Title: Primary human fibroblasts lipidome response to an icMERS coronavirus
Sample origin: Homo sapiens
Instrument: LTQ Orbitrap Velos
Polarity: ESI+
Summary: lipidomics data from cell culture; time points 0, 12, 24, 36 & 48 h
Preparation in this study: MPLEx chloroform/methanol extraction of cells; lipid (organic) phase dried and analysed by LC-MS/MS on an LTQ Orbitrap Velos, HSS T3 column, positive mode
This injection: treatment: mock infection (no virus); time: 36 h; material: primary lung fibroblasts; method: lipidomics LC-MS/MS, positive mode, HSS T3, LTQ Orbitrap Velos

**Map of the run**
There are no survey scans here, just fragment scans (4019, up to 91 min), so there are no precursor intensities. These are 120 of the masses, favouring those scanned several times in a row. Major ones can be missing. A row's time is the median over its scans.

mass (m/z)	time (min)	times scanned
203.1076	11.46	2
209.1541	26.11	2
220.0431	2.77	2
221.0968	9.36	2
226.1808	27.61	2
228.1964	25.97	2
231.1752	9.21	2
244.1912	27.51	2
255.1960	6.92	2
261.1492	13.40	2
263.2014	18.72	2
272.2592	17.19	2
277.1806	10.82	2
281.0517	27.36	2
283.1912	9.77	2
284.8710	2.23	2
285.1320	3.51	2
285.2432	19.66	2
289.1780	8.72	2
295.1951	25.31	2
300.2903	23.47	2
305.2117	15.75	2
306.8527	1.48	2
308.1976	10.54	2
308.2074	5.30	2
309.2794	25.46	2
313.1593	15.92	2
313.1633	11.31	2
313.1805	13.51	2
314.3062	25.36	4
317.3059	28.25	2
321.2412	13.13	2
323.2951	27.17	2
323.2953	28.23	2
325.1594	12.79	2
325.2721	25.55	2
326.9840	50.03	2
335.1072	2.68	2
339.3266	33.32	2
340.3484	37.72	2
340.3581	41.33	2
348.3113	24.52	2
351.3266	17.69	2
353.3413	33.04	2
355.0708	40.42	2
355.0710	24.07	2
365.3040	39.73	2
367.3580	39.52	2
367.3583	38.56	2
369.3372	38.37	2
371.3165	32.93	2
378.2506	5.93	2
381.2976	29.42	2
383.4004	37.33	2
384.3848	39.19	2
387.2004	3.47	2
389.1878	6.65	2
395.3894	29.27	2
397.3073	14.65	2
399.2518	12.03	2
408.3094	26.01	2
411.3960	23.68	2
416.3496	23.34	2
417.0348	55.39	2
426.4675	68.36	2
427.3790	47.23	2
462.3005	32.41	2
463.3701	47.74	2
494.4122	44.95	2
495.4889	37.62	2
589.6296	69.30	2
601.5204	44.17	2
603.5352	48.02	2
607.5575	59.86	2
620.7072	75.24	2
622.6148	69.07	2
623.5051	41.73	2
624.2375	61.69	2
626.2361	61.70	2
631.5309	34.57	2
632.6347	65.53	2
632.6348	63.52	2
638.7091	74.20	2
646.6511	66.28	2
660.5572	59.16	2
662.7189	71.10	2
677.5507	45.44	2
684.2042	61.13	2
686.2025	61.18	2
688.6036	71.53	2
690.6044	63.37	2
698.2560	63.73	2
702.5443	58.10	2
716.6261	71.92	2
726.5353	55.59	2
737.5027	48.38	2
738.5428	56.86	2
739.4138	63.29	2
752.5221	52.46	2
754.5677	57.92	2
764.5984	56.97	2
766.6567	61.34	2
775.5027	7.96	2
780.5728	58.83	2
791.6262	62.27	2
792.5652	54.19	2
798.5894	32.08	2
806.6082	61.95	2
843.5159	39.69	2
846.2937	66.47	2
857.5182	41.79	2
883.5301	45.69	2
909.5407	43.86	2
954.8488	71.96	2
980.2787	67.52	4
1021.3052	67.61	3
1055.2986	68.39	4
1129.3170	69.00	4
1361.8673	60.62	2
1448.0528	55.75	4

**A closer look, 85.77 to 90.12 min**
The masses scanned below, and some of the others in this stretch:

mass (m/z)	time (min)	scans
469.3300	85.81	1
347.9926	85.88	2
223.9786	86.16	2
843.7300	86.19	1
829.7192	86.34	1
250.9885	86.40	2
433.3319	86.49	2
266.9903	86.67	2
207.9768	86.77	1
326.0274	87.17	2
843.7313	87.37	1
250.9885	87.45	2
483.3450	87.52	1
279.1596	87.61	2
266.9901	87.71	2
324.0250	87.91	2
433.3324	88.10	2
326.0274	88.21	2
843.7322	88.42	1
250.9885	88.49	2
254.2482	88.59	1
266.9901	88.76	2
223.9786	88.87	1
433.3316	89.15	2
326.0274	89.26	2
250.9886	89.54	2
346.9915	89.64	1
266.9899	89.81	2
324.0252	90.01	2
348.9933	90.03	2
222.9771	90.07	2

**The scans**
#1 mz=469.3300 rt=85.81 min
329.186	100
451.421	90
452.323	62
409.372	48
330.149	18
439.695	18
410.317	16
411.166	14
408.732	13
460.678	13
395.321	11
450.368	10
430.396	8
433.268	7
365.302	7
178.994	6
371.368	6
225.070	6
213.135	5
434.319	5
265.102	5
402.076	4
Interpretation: Best ion formula, uncertain: C28H46NaO4+. This ion alone may not settle the call.

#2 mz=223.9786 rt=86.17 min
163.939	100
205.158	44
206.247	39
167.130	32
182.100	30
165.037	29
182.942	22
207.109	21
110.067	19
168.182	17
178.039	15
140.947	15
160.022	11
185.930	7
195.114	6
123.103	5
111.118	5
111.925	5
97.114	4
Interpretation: Reads as inorganic or metal-containing ion. This scan alone may not settle the call.

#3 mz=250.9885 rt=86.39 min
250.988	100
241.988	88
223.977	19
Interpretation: Reads as inorganic or metal-containing ion.

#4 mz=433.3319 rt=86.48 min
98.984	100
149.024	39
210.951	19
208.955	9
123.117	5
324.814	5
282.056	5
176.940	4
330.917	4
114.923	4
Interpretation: Best ion formula, uncertain: C27H45O4+. Some main peaks are unassigned, so the spectrum may be mixed.

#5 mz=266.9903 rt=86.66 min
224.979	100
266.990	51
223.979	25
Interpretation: Reads as inorganic or metal-containing ion.

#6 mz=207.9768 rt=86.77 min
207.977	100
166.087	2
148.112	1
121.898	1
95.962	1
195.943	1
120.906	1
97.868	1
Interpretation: Reads as inorganic or metal-containing ion.

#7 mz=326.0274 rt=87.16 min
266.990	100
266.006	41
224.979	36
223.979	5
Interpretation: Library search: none. Ranked ion formulas (unconfirmed): C12H12N3O4S2+ 0.69; C14H7F3NO5+ 0.30. The first would be C12H11N3O4S2 as [M+H]+. Assuming C12H12N3O4S2+: fragment formulas: 266.990 C10H7N2O3S2+, 266.006 C10H8N3O2S2+, 224.979 C8H5N2O2S2+. Mass differences fit C2H4O2 to 266.006.

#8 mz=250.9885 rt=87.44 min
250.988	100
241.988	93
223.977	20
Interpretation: Reads as inorganic or metal-containing ion.

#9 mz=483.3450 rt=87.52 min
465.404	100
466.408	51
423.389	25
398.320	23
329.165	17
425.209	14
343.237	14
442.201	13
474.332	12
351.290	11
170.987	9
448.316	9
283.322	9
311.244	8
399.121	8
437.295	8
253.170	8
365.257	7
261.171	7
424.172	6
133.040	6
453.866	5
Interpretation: Best ion formula, uncertain: C29H48NaO4+. This ion alone may not settle the call. Some main peaks are unassigned, so the spectrum may be mixed.

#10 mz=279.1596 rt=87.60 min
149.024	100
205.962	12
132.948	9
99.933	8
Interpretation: Likely formula C16H22O4 ([M+H]+, ion C16H23O4+). Likely class: Benzene and substituted derivatives.
Fragment ions: 149.024: C8H5O3+

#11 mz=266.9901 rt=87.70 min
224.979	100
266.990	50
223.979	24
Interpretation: Reads as inorganic or metal-containing ion.

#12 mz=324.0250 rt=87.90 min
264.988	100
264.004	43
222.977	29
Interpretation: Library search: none. Ranked ion formulas (unconfirmed): C11H12NNaO7P+ 0.31; C6H16NO10P2+ 0.09. Mass differences fit C2H4O2 to 264.004.

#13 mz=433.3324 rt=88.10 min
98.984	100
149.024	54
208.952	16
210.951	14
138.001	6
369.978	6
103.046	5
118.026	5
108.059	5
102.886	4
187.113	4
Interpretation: Best ion formula, uncertain: C27H45O4+. Some main peaks are unassigned, so the spectrum may be mixed.

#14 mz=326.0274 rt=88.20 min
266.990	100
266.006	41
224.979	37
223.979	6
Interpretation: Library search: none. Ranked ion formulas (unconfirmed): C12H12N3O4S2+ 0.61. The first would be C12H11N3O4S2 as [M+H]+. Assuming C12H12N3O4S2+: assigned product ions: 266.990 C10H7N2O3S2+, 266.006 C10H8N3O2S2+, 224.979 C8H5N2O2S2+. Mass differences fit C2H4O2 to 266.006.

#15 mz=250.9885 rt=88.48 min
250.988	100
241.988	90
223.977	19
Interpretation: Reads as inorganic or metal-containing ion.

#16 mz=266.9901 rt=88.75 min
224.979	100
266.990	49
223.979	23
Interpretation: Reads as inorganic or metal-containing ion.

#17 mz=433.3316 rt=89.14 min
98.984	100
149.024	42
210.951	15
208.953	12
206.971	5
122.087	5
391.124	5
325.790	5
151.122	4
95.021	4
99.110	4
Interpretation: Best ion formula, uncertain: C27H45O4+. This scan alone may not settle the call. Some main peaks are unassigned, so the spectrum may be mixed.

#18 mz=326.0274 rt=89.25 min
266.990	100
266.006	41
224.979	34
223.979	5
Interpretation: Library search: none. Ranked ion formulas (unconfirmed): C12H12N3O4S2+ 0.51. The first would be C12H11N3O4S2 as [M+H]+. Assuming C12H12N3O4S2+: assigned product ions: 266.990 C10H7N2O3S2+, 266.006 C10H8N3O2S2+, 224.979 C8H5N2O2S2+. Mass differences fit C2H4O2 to 266.006.

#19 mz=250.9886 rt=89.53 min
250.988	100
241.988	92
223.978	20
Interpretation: Reads as inorganic or metal-containing ion.

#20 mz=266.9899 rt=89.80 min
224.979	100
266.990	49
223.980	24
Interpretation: Reads as inorganic or metal-containing ion.

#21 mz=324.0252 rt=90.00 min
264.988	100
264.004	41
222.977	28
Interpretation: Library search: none. Ranked ion formulas (unconfirmed): C8H16KNO8P+ 0.40. Mass differences fit C2H4O2 to 264.004.

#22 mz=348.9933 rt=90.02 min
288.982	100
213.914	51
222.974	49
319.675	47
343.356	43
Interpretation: Reads as inorganic or metal-containing ion.

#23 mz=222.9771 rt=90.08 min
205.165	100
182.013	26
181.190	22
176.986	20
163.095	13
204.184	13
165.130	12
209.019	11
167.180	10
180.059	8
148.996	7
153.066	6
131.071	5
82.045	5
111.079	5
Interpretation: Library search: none. No confident formula.

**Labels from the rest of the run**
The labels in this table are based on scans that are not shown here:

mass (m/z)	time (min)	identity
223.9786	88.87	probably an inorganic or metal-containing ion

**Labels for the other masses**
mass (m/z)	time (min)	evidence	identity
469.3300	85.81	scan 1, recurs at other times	tentatively C28H46NaO4+ (perhaps background, or a peak's tail)
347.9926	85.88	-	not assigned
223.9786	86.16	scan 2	probably an inorganic or metal-containing ion
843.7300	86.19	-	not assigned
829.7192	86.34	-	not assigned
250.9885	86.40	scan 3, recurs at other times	probably an inorganic or metal-containing ion (perhaps background, or a peak's tail)
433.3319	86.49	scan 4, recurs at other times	tentatively C27H45O4+ (the spectrum may be mixed) (perhaps background, or a peak's tail)
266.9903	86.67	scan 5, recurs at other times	probably an inorganic or metal-containing ion (perhaps background, or a peak's tail)
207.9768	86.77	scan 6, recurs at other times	probably an inorganic or metal-containing ion (perhaps background, or a peak's tail)
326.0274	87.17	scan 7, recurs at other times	not assigned (perhaps background, or a peak's tail)
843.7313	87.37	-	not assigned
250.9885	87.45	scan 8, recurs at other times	probably an inorganic or metal-containing ion (perhaps background, or a peak's tail)
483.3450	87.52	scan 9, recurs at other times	tentatively C29H48NaO4+ (the spectrum may be mixed) (perhaps background, or a peak's tail)
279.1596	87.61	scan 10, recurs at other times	probably C16H22O4 [M+H]+ (perhaps background, or a peak's tail)
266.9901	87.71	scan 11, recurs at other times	probably an inorganic or metal-containing ion (perhaps background, or a peak's tail)
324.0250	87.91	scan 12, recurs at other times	not assigned (perhaps background, or a peak's tail)
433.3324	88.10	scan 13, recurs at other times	tentatively C27H45O4+ (the spectrum may be mixed) (perhaps background, or a peak's tail)
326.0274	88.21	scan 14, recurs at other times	not assigned (perhaps background, or a peak's tail)
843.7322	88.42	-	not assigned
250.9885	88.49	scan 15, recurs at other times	probably an inorganic or metal-containing ion (perhaps background, or a peak's tail)
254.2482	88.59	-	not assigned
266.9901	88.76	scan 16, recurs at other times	probably an inorganic or metal-containing ion (perhaps background, or a peak's tail)
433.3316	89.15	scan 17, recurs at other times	tentatively C27H45O4+ (the spectrum may be mixed) (perhaps background, or a peak's tail)
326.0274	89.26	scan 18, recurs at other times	not assigned (perhaps background, or a peak's tail)
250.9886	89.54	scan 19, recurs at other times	probably an inorganic or metal-containing ion (perhaps background, or a peak's tail)
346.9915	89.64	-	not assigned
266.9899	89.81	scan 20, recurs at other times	probably an inorganic or metal-containing ion (perhaps background, or a peak's tail)
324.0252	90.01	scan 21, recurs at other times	not assigned (perhaps background, or a peak's tail)
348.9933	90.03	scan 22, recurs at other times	probably an inorganic or metal-containing ion (perhaps background, or a peak's tail)
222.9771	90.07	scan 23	not assigned